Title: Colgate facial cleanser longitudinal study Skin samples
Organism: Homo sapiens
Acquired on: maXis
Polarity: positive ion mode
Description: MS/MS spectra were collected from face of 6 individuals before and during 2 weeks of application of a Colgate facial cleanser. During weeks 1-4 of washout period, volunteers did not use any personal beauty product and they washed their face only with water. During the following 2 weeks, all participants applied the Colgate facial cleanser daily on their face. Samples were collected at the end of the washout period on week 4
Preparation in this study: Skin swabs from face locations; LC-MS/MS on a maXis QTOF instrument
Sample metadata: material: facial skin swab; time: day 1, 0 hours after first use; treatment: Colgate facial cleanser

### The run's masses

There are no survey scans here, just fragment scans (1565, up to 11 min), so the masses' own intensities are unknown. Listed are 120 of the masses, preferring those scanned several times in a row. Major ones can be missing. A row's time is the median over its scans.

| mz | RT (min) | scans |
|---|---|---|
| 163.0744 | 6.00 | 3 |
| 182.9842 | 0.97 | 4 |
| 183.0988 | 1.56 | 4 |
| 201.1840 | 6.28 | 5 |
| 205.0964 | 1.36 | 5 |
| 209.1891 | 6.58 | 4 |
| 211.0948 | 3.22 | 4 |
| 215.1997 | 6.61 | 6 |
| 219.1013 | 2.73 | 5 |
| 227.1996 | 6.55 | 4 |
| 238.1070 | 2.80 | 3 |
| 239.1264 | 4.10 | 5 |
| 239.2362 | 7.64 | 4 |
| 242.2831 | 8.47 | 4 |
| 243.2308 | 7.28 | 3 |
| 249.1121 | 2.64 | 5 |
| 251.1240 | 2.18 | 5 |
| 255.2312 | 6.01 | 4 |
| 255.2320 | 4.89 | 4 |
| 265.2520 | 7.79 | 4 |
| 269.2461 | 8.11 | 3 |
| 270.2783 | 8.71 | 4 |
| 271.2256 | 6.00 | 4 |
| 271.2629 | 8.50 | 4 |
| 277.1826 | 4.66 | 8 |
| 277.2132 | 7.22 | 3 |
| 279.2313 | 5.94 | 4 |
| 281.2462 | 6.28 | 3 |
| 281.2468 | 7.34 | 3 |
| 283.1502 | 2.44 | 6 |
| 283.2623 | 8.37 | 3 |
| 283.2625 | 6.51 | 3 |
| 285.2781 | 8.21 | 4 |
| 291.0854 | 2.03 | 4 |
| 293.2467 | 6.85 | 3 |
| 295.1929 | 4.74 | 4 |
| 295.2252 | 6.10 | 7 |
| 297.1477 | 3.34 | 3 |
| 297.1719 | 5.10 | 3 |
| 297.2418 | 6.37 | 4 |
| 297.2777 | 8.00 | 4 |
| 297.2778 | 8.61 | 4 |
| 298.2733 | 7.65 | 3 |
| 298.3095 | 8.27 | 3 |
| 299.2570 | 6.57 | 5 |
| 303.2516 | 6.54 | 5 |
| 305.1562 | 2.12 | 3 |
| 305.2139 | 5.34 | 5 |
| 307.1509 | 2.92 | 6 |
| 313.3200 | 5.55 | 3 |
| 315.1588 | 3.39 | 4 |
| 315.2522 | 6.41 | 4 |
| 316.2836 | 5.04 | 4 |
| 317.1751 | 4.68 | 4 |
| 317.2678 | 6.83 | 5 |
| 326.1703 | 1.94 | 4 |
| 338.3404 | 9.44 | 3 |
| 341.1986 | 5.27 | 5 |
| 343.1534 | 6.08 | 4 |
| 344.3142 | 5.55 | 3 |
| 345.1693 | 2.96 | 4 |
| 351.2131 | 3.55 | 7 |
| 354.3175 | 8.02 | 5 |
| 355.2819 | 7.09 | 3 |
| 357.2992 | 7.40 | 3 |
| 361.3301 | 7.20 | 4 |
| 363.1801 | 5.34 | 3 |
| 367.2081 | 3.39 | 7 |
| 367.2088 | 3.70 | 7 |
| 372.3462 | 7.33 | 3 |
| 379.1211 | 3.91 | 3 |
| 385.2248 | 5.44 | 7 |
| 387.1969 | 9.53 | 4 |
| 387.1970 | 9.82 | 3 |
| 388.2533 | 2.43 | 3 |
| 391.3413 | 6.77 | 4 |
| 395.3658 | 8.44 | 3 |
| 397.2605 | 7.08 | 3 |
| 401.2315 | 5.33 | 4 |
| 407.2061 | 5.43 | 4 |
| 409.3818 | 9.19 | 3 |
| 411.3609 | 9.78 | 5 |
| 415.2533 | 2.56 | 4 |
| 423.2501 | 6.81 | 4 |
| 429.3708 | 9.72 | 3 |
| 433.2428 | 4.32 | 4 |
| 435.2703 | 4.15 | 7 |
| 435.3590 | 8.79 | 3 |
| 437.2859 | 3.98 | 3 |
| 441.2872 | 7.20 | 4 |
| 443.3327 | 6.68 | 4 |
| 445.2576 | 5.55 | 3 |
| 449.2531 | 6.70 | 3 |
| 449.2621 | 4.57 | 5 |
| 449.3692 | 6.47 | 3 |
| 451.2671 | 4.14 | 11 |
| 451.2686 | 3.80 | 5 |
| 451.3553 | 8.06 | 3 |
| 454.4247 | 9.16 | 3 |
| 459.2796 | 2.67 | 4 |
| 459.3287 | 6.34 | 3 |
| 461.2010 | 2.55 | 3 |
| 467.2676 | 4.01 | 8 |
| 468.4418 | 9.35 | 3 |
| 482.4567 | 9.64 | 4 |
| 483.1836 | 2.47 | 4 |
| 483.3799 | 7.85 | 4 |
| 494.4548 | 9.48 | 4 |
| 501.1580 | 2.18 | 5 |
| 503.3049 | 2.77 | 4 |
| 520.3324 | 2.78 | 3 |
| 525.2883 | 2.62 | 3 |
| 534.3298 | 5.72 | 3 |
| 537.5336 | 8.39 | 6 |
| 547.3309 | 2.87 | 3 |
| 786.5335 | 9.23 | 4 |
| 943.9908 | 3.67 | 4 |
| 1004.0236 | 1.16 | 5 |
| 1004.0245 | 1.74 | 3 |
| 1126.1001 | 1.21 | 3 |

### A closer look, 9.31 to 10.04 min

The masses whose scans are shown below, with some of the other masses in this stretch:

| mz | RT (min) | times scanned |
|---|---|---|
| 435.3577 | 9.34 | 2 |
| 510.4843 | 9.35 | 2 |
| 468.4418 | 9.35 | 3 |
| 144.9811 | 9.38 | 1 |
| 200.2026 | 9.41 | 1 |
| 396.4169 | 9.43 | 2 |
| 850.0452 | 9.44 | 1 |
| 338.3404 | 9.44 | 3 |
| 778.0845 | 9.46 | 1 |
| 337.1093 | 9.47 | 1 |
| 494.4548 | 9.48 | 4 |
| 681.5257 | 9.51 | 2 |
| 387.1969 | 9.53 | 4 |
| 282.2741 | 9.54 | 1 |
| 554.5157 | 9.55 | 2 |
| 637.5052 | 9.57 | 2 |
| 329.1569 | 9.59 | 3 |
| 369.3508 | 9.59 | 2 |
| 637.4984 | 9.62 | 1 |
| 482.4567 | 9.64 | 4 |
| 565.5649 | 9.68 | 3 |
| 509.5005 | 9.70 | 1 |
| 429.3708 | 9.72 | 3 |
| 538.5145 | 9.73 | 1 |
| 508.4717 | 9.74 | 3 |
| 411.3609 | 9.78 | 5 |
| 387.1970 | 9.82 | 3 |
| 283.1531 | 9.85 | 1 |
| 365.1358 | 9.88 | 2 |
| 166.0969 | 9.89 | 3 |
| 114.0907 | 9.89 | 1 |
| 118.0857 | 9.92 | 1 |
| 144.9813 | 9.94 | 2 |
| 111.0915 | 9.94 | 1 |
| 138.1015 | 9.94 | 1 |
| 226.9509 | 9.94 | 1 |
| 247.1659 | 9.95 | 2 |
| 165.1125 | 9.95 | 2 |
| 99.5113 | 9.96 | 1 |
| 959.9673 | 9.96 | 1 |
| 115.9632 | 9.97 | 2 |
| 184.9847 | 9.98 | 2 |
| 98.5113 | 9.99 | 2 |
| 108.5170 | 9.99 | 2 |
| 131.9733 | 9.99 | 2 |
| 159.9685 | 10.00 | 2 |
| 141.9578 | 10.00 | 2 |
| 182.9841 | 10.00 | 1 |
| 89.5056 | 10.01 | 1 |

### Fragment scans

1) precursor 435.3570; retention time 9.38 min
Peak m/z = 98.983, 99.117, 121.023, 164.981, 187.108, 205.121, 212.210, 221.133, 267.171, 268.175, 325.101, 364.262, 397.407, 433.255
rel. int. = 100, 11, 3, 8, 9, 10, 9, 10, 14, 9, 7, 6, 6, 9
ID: Ion formula probably C24H52O4P+. Confidence 0.79. Class: Organic phosphoric acids and derivatives.
Annotated peaks: 267.171 C12H28O4P+; 99.117 C7H15+; 98.983 H4O4P+
Ranked candidates for C24H51O4P [M+H]+: 43% Tris(2-ethylhexyl)phosphate, CCCCC(CC)COP(=O)(OCC(CC)CCCC)OCC(CC)CCCC; 3% didodecyl hydrogen phosphate, CCCCCCCCCCCCOP(=O)(O)OCCCCCCCCCCCC; 54% not listed

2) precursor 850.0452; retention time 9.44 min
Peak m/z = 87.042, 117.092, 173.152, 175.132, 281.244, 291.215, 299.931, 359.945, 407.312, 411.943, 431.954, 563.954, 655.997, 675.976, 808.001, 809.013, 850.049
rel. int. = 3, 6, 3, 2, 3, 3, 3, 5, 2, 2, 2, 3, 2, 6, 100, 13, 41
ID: Neutral losses: C3H6 to 808.001. Low-mass fragments fit 117.092 C6H13O2+. No formula scored well. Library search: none.

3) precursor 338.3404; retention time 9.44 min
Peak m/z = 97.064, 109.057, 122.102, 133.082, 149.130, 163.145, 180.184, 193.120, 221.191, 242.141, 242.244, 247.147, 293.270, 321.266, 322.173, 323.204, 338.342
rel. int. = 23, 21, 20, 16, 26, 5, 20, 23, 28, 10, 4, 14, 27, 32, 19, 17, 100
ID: Ion formula probably C22H44NO+. A better scan would help confirm this.

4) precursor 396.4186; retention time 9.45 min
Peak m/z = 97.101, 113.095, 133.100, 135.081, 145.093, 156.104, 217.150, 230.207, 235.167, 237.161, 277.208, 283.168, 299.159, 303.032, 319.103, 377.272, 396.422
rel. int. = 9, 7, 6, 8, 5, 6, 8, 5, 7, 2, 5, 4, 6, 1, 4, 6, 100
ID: Ion formula probably C26H54NO+. A better scan would help confirm this.

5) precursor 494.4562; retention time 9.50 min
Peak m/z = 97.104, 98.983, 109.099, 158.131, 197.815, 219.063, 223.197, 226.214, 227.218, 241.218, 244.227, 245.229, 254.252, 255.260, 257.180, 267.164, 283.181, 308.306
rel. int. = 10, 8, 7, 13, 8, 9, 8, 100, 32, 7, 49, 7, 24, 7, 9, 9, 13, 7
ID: Ion formula probably C31H60NO3+. A better scan would help confirm this. Much of the strong signal is not assigned to this ion.

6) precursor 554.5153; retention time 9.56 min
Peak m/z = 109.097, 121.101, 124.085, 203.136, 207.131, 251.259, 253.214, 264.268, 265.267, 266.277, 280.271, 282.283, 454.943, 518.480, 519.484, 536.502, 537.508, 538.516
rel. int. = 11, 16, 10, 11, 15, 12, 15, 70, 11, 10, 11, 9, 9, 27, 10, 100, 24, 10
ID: Likely the lipid Cer 34:1;O3 (C34H67NO4, [M+H]+). Confidence 0.75.
Annotated peaks: 536.502 C34H66NO3+ (H2O lost); 264.268 C18H34N+; 253.214 C16H29O2+; 121.101 C9H13+

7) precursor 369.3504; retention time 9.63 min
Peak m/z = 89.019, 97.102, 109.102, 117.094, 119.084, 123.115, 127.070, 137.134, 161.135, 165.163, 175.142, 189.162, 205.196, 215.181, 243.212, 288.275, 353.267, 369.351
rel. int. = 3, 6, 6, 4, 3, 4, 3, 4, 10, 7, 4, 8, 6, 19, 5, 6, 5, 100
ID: Ion formula probably C27H45+. A better scan would help confirm this.

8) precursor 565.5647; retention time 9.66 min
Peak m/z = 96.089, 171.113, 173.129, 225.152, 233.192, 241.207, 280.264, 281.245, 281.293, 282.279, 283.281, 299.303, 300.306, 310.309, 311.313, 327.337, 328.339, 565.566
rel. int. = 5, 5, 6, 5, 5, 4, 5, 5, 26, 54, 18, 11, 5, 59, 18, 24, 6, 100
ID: [M+H]+ of C36H72N2O2; a weak lead is N-[2-(hexadecanoylamino)ethyl]octadecanamide, CCCCCCCCCCCCCCCCCC(=O)NCCNC(=O)CCCCCCCCCCCCCCC or something close to it. Confidence 0.70.
Annotated peaks: 565.566 precursor; 327.337 C20H43N2O+; 310.309 C20H40NO+; 299.303 C18H39N2O+; 282.279 C18H36NO+; 281.293 C18H37N2+; 281.245 C18H33O2+; 280.264 C18H34NO+; 173.129 C8H17N2O2+; 171.113 C8H15N2O2+

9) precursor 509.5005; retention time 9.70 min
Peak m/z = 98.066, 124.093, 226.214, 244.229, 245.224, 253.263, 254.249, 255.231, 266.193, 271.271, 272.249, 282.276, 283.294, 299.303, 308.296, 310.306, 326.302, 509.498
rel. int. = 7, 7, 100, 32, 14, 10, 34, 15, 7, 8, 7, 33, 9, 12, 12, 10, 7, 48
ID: Ion formula probably C32H65N2O2+. A better scan would help confirm this.

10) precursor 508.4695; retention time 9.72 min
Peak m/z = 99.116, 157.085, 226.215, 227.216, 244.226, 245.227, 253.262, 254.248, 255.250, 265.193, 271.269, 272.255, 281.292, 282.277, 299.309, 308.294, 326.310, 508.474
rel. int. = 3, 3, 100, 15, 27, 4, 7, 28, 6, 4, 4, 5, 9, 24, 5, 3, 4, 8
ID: Likely the lipid Cer 32:2;O2 (C32H61NO3, [M+H]+). Confidence 0.90.
Annotated peaks: 508.474 precursor; 282.277 C18H36NO+; 254.248 C16H32NO+; 244.226 C14H30NO2+; 226.215 C14H28NO+

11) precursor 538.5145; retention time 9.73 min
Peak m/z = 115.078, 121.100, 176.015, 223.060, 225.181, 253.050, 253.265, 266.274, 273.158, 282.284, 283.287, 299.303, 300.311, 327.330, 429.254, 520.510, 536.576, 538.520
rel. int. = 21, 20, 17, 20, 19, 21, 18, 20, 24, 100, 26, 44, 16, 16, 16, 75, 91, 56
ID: Composition C34H68NO3+; not identified further. A better scan would help confirm this. Much of the strong signal is not assigned to this ion.

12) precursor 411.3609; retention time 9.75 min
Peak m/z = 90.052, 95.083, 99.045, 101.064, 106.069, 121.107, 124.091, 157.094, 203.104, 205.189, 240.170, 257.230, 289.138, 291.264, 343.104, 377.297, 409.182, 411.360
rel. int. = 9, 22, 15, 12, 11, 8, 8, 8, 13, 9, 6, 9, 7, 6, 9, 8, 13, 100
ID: Ion formula probably C29H47O+. A better scan would help confirm this.

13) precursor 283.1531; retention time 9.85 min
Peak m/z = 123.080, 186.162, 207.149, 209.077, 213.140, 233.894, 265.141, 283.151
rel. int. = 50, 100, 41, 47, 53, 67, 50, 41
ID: Ion formula probably C15H23O5+. This spectrum alone may not be enough to confirm it.

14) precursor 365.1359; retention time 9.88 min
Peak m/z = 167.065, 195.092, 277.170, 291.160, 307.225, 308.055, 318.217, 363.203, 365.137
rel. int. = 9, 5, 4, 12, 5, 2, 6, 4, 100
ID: Ion formula probably C20H22NaO5+. Another ion of the same compound would help confirm this.

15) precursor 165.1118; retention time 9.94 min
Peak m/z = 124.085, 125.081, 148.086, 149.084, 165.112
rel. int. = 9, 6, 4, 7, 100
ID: Ion formula probably C8H13N4+. A better scan would help confirm this.

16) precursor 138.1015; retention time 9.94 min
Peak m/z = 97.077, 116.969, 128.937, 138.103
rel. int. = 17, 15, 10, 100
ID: Ion formula probably C7H12N3+. A better scan would help confirm this.

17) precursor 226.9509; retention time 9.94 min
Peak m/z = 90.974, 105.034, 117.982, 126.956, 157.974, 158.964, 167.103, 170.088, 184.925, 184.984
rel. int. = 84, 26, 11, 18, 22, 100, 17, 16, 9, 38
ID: Reads as salt cluster ion. Confidence 0.80.

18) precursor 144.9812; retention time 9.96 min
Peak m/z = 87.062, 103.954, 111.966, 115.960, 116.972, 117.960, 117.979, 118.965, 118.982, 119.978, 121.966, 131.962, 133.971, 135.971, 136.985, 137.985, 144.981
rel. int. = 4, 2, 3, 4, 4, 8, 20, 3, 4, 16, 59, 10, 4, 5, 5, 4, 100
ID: Reads as inorganic or metal-containing ion. Confidence 0.80.

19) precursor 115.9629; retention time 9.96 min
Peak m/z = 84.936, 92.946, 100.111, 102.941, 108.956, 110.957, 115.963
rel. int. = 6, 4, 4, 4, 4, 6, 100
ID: Reads as inorganic or metal-containing ion. A better scan would help confirm this. Confidence 0.74.

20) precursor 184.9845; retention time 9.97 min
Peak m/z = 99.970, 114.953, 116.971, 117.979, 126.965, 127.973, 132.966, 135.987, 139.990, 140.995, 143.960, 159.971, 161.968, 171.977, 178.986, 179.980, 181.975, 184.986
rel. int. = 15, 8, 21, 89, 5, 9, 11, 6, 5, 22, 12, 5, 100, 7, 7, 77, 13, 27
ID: Reads as inorganic or metal-containing ion. Confidence 0.80.

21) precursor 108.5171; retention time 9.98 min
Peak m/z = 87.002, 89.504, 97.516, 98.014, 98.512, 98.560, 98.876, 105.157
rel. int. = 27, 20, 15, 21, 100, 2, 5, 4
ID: Reads as inorganic or metal-containing ion. A better scan would help confirm this. Confidence 0.76.

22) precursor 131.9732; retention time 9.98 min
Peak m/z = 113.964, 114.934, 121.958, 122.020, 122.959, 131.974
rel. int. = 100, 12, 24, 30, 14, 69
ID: Reads as iron adduct ion (FeC2H6NO2+). A better scan would help confirm this. Confidence 0.95.

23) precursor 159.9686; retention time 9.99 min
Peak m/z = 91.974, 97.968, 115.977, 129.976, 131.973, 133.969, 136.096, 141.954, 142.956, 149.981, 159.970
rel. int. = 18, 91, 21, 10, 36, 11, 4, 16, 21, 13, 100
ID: Ion formula probably C4H2NO4S+. A better scan would help confirm this.

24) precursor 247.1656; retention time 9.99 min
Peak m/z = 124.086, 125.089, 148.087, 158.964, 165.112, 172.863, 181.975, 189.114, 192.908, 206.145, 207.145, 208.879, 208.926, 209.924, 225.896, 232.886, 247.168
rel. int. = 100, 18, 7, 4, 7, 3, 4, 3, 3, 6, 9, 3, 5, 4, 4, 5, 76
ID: Composition C12H19N6+; not identified further. A better scan would help confirm this. Confidence 0.95.
Annotated peaks: 247.168 precursor; 165.112 C8H13N4+ (C4H6N2 lost); 148.087 C8H10N3+ (C4H9N3 lost); 124.086 C6H10N3+

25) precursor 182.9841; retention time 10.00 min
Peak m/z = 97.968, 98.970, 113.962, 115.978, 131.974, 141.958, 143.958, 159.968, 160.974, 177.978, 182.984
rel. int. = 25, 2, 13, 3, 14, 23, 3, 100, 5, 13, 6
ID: Reads as inorganic or metal-containing ion. Confidence 0.80.

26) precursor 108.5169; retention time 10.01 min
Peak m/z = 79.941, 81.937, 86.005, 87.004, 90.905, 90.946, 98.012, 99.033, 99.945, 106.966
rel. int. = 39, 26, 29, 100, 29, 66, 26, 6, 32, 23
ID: Reads as inorganic or metal-containing ion. A better scan would help confirm this. Confidence 0.75.

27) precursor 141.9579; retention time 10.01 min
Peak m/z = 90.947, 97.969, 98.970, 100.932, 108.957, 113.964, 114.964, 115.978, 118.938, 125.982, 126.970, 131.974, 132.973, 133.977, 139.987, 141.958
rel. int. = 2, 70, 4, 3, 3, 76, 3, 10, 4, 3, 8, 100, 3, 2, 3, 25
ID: Reads as inorganic or metal-containing ion. Confidence 0.80.

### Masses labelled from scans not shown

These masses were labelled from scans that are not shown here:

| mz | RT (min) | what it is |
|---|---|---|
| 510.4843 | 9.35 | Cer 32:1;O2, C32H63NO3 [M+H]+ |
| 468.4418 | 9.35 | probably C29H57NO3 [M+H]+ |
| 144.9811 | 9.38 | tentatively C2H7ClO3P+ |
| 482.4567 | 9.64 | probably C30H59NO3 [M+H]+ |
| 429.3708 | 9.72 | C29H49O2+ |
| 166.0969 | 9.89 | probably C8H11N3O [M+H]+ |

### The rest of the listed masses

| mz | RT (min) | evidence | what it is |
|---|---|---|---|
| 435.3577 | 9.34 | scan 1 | tentatively C24H52O4P+ |
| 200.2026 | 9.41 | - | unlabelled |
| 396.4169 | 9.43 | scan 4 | tentatively C26H54NO+ |
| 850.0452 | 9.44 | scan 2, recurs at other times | unlabelled (perhaps background, or a peak's tail) |
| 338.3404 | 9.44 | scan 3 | tentatively C22H44NO+ |
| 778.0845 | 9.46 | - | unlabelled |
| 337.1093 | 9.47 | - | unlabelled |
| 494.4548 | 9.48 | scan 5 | tentatively C31H60NO3+ (the spectrum may be mixed) |
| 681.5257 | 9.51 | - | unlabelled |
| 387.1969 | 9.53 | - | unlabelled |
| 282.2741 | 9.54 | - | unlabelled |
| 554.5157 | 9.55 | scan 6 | likely Cer 34:1;O3, C34H67NO4 [M+H]+ |
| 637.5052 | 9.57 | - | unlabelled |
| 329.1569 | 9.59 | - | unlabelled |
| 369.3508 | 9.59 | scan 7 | tentatively C27H45+ |
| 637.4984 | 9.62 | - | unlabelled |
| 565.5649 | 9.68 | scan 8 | tentatively N-[2-(hexadecanoylamino)ethyl]octadecanamide or an isomer, C36H72N2O2 [M+H]+, usually a lab contaminant |
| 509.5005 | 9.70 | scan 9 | tentatively C32H65N2O2+ |
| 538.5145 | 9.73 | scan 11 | probably C34H68NO3+ (the spectrum may be mixed) |
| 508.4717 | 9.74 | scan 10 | likely Cer 32:2;O2, C32H61NO3 [M+H]+ |
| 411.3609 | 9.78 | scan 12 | tentatively C29H47O+ |
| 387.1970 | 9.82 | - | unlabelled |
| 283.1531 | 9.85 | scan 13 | tentatively C15H23O5+ |
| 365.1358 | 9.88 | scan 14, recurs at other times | tentatively C20H22NaO5+ (perhaps background, or a peak's tail) |
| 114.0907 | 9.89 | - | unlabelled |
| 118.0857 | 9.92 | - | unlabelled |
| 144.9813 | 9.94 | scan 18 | probably an inorganic or metal-containing ion |
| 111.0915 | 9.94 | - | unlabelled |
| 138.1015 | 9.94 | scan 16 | tentatively C7H12N3+ |
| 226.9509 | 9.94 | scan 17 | probably a salt cluster ion |
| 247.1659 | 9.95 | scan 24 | probably C12H19N6+ |
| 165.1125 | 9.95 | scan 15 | tentatively C8H13N4+ |
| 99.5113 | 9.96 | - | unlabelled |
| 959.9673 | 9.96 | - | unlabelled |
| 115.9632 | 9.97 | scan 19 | probably an inorganic or metal-containing ion |
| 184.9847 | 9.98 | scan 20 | probably an inorganic or metal-containing ion |
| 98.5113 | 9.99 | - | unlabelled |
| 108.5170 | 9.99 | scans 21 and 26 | probably an inorganic or metal-containing ion |
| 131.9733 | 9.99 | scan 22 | probably an iron adduct ion |
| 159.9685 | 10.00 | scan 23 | tentatively C4H2NO4S+ |
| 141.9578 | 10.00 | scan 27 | probably an inorganic or metal-containing ion |
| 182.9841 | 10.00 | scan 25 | probably an inorganic or metal-containing ion |
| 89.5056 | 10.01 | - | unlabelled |